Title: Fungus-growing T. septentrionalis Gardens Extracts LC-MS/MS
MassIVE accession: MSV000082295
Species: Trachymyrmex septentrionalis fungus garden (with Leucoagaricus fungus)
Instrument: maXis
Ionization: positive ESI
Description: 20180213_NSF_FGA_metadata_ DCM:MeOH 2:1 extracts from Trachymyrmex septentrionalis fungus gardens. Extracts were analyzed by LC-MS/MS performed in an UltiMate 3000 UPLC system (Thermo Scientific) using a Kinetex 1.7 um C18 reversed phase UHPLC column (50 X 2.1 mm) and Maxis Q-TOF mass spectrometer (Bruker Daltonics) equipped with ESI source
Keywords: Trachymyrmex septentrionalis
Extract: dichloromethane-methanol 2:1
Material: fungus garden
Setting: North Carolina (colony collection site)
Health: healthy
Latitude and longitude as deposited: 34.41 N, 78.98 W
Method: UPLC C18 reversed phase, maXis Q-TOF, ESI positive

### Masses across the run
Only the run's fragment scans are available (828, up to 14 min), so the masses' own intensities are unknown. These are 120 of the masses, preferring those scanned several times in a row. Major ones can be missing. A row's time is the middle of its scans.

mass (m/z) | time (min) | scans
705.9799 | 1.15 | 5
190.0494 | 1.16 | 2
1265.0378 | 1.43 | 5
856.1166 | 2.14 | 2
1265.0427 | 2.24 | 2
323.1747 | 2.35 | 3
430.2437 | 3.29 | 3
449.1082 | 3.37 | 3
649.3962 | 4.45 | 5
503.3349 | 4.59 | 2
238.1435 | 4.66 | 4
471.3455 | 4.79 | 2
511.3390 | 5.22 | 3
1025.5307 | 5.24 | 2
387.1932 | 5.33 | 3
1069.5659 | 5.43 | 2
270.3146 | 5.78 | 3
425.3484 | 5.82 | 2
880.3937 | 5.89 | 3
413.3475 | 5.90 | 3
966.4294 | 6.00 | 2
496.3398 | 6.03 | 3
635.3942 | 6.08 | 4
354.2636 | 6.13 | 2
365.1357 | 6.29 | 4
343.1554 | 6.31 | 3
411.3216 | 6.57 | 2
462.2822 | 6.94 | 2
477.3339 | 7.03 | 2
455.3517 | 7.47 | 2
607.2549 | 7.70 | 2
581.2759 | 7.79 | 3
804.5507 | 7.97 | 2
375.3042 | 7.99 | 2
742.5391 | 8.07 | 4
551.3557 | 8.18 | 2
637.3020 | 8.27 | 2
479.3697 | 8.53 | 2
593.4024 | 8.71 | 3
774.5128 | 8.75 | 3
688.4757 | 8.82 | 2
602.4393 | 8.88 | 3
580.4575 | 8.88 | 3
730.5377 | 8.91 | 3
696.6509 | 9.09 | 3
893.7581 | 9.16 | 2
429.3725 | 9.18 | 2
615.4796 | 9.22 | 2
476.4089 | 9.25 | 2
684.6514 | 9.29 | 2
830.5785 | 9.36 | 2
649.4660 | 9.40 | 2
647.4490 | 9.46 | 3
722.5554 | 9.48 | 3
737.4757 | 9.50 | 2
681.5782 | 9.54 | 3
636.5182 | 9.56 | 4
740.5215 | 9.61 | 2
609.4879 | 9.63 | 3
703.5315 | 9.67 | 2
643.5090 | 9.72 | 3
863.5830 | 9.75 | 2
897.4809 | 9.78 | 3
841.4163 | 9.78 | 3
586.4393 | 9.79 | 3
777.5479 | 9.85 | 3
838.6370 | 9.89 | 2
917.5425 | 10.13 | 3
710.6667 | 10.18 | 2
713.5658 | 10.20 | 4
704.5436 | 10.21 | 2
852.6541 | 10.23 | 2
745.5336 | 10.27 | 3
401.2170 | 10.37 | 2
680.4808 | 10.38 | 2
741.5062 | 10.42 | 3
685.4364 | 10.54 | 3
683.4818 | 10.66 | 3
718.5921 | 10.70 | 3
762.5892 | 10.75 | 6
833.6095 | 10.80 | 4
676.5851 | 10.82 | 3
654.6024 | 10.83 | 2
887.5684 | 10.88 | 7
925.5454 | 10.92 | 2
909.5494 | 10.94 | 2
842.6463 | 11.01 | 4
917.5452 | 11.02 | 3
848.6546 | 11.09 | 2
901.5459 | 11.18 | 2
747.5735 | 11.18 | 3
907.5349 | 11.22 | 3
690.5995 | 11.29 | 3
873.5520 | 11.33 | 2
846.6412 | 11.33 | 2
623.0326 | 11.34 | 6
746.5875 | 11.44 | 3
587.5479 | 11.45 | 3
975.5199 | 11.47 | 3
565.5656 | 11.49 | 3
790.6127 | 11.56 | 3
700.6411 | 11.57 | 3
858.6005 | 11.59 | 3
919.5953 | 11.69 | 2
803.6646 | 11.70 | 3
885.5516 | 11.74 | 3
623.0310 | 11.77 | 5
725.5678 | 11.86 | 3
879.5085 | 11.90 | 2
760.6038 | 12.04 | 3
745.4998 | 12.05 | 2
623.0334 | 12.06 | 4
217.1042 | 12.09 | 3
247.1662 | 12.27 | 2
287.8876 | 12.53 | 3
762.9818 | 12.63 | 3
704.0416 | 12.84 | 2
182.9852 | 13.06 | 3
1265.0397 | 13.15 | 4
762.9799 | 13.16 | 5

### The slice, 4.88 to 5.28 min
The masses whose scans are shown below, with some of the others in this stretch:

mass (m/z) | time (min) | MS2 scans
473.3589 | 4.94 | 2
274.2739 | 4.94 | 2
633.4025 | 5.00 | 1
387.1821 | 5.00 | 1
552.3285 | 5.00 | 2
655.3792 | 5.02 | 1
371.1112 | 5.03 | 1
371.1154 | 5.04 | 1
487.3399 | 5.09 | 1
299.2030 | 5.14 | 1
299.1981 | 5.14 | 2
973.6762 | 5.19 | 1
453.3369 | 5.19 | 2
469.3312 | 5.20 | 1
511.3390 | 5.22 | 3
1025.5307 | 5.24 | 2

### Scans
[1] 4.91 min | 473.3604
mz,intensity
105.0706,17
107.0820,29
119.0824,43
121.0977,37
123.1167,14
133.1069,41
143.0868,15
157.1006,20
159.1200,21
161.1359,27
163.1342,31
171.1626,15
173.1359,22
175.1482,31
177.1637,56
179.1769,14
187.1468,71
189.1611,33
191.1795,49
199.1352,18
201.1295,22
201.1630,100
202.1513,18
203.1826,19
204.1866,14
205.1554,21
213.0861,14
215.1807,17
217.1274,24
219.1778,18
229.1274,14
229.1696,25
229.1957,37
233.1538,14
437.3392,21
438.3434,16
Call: Ion formula C30H49O4+; adduct and structure open. Much of the strong signal is not assigned to this ion.

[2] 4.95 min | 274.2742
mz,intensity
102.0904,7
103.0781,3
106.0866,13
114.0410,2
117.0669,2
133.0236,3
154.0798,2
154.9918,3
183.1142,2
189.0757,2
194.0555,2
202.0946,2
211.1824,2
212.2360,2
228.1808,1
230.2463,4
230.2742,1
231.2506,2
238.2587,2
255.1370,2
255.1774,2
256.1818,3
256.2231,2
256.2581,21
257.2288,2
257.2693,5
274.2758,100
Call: Best ion formula, uncertain: C16H36NO2+.

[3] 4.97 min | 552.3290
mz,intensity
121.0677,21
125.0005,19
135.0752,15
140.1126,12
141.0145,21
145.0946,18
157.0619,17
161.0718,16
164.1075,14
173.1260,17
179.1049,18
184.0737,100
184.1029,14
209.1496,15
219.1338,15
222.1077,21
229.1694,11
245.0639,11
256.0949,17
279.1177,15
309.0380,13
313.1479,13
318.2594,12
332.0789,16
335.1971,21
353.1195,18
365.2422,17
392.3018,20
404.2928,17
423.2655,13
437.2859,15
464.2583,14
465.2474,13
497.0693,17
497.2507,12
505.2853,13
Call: Best ion formula, uncertain: C26H51NO9P+.

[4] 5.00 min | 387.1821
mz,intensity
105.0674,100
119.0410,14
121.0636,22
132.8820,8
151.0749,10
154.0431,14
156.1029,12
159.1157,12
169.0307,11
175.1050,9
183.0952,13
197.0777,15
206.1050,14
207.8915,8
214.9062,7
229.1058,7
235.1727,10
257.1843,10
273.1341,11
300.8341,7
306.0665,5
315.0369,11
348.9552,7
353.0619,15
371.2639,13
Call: Best ion formula, uncertain: C22H27O6+. A better scan would help confirm this. Much of the strong signal is not assigned to this ion.

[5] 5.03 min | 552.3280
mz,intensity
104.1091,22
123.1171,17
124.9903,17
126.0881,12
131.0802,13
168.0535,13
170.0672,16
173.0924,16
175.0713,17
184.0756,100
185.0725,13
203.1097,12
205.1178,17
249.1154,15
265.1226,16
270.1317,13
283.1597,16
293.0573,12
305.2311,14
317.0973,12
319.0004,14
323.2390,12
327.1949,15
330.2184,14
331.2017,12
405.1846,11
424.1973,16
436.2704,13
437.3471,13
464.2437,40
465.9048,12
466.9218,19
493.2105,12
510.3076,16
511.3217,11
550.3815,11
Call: Best ion formula, uncertain: C26H51NO9P+. A better scan would help confirm this. Estimated probability 0.78.
Peak assignments: m/z 464.2437 C21H39NO8P+; m/z 436.2704 C24H38NO6+; m/z 331.2017 C17H32O4P+; m/z 330.2184 C17H33NO3P+; m/z 327.1949 C14H32O6P+; m/z 323.2390 C23H31O+; m/z 317.0973 C10H22O9P+; m/z 305.2311 C16H33O5+; m/z 293.0573 C14H14O5P+; m/z 265.1226 C18H17O2+; m/z 249.1154 C17H15NO+•; m/z 184.0756 C12H10NO+; m/z 170.0672 C4H12NO6+; m/z 123.1171 C9H15+

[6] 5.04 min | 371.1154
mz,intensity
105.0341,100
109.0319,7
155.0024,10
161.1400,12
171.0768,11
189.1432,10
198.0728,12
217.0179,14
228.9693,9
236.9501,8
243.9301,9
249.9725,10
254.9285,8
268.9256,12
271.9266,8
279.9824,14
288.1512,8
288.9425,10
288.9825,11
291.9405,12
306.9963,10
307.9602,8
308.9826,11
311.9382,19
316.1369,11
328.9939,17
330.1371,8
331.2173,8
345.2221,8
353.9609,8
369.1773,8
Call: Best ion formula, uncertain: C20H20ClN2O3+. Much of the strong signal is not assigned to this ion.

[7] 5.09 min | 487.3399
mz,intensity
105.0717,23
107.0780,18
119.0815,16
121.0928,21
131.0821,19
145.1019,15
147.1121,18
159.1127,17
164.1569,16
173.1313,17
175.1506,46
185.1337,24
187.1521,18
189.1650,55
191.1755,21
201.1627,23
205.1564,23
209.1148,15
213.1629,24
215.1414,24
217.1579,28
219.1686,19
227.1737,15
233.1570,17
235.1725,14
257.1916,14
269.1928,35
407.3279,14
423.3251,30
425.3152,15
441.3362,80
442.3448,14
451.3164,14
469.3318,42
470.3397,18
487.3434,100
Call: C30H47O5+; most likely C30H46O5 as [M+H]+. No structure assigned.

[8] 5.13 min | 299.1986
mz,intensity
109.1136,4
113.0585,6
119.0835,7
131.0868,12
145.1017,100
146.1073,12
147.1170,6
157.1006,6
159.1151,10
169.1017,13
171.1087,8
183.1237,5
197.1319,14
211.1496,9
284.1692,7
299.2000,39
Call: Best ion formula, uncertain: C20H27O2+. Estimated probability 0.64.
Peak assignments: m/z 299.2000 precursor; m/z 211.1496 C16H19+; m/z 197.1319 C15H17+; m/z 169.1017 C13H13+; m/z 157.1006 C12H13+; m/z 147.1170 C11H15+; m/z 145.1017 C11H13+; m/z 131.0868 C10H11+; m/z 113.0585 C6H9O2+

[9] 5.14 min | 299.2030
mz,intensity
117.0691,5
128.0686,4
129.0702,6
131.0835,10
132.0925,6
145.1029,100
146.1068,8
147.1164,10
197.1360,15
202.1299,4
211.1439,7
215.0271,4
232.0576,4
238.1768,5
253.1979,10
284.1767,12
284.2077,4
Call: Neutral losses: CH2O2 to 253.1979. By mass alone: 129.0702 C10H9+. No formula scored well. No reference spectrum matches.

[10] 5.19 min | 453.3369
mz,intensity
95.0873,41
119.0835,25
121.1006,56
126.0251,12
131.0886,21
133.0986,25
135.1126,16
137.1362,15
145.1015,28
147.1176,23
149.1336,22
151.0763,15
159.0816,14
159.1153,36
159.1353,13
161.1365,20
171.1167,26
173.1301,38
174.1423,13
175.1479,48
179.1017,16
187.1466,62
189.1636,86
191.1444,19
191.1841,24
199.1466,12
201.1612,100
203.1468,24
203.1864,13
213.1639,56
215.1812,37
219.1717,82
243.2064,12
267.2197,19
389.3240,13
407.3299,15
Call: Ion formula C30H45O3+; adduct and structure open. Much of the strong signal is not assigned to this ion.

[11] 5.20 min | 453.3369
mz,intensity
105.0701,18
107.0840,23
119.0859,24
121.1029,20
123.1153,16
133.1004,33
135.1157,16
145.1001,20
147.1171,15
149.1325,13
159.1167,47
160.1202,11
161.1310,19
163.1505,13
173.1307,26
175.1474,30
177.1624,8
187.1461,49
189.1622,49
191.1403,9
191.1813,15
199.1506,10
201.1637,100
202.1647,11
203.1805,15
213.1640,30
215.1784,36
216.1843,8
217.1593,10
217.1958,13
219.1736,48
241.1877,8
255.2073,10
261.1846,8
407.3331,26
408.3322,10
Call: Ion formula C30H45O3+; adduct and structure open. Estimated probability 1.00.
Peak assignments: m/z 407.3331 C29H43O+; m/z 261.1846 C17H25O2+; m/z 219.1736 C15H23O+; m/z 217.1958 C16H25+; m/z 217.1593 C15H21O+; m/z 215.1784 C16H23+; m/z 213.1640 C16H21+; m/z 203.1805 C15H23+; m/z 201.1637 C15H21+; m/z 175.1474 C13H19+; m/z 159.1167 C12H15+; m/z 149.1325 C11H17+; m/z 147.1171 C11H15+; m/z 145.1001 C11H13+; m/z 135.1157 C10H15+; m/z 133.1004 C10H13+; m/z 119.0859 C9H11+; m/z 105.0701 C8H9+

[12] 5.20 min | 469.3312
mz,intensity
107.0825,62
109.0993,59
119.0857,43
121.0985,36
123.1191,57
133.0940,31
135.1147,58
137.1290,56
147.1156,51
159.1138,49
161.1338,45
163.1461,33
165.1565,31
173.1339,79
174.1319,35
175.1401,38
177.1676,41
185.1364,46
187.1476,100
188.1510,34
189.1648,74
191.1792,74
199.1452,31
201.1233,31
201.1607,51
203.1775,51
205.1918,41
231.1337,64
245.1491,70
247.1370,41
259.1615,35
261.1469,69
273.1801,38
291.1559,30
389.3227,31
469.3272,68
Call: By mass alone: 173.1339 C13H17+, 161.1338 C12H17+, 119.0857 C9H11+. No formula scored well. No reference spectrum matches.

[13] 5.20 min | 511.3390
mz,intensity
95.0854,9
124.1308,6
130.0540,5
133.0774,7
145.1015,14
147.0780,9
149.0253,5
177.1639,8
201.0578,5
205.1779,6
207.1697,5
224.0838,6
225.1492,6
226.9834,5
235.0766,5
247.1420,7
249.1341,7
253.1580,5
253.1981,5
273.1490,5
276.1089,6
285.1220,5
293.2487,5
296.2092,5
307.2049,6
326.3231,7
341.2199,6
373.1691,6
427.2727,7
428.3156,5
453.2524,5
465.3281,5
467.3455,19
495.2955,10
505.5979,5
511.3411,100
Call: By mass alone: 145.1015 C11H13+, 95.0854 C7H11+. No formula scored well. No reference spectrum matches.

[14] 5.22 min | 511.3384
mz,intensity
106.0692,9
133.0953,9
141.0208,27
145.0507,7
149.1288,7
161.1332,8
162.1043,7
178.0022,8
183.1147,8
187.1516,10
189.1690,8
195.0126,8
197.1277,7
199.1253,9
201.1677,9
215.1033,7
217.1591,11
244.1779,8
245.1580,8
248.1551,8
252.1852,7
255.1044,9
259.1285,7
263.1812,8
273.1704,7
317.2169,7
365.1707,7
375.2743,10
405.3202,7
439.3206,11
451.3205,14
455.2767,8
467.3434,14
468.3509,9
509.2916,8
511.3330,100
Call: Neutral losses: C4H8 to 455.2767, C2H4O2 to 451.3205. By mass alone: 161.1332 C12H17+. No formula scored well. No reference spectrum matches.

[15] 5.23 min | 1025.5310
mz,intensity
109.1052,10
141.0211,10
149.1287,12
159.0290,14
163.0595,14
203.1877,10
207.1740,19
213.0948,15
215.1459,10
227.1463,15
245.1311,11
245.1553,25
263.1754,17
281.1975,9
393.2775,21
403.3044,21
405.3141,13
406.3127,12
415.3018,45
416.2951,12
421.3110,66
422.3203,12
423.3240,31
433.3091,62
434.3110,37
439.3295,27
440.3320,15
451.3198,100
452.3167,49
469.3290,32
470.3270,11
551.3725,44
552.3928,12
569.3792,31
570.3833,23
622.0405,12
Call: C52H81O20+; most likely C52H80O20 as [M+H]+. No structure assigned. Estimated probability 0.78.
Peak assignments: m/z 470.3270 C26H46O7+•; m/z 469.3290 C30H45O4+; m/z 452.3167 C26H44O6+•; m/z 451.3198 C30H43O3+; m/z 440.3320 C29H44O3+•; m/z 439.3295 C22H47O8+; m/z 433.3091 C30H41O2+; m/z 423.3240 C29H43O2+; m/z 422.3203 C29H42O2+•; m/z 421.3110 C29H41O2+; m/z 416.2951 C26H40O4+•; m/z 415.3018 C30H39O+; m/z 405.3141 C29H41O+; m/z 403.3044 C22H43O6+; m/z 393.2775 C27H37O2+; m/z 281.1975 C13H29O6+; m/z 245.1553 C16H21O2+; m/z 245.1311 C19H17+; m/z 207.1740 C14H23O+; m/z 163.0595 C6H11O5+; m/z 159.0290 C6H7O5+

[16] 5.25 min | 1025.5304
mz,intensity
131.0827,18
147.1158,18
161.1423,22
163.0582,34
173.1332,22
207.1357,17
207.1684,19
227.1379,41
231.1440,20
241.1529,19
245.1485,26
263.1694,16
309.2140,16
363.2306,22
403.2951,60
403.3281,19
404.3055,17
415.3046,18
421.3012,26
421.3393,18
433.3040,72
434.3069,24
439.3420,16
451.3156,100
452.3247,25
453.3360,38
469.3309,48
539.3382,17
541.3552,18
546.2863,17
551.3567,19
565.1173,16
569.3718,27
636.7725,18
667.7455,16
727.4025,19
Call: Best ion formula, uncertain: C50H69N14O10+. Estimated probability 0.65.
Structure candidates for C50H68N14O10 [M+H]+, most likely first: 0.25 Bremelanotide, CCCCC(NC(C)=O)C(=O)NC1CC(=O)NCCCCC(C(=O)O)NC(=O)C(Cc2c[nH]c3ccccc23)NC(=O)C(CCCNC(=N)N)NC(=O)C(Cc2ccccc2)NC(=O)C(Cc2cnc[nH]2)NC1=O; 0.75 not listed
Peak assignments: m/z 173.1332 C13H17+; m/z 147.1158 C11H15+; m/z 131.0827 C5H11N2O2+

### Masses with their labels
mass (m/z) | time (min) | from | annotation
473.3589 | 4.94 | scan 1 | probably C30H49O4+ (the spectrum may be mixed)
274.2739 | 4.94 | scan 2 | tentatively C16H36NO2+
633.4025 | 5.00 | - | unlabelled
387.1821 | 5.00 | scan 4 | tentatively C22H27O6+ (the spectrum may be mixed)
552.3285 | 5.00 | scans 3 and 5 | tentatively C26H51NO9P+
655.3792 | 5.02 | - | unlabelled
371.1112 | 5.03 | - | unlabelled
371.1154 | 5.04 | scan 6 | tentatively C20H20ClN2O3+ (the spectrum may be mixed)
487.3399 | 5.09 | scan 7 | probably C30H46O5 [M+H]+
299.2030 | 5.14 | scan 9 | unlabelled
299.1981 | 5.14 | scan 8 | tentatively C20H27O2+
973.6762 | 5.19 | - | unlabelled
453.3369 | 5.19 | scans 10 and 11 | probably C30H45O3+ (the spectrum may be mixed)
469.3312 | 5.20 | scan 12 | unlabelled
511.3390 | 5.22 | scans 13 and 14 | unlabelled
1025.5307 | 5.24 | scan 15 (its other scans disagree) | probably C52H80O20 [M+H]+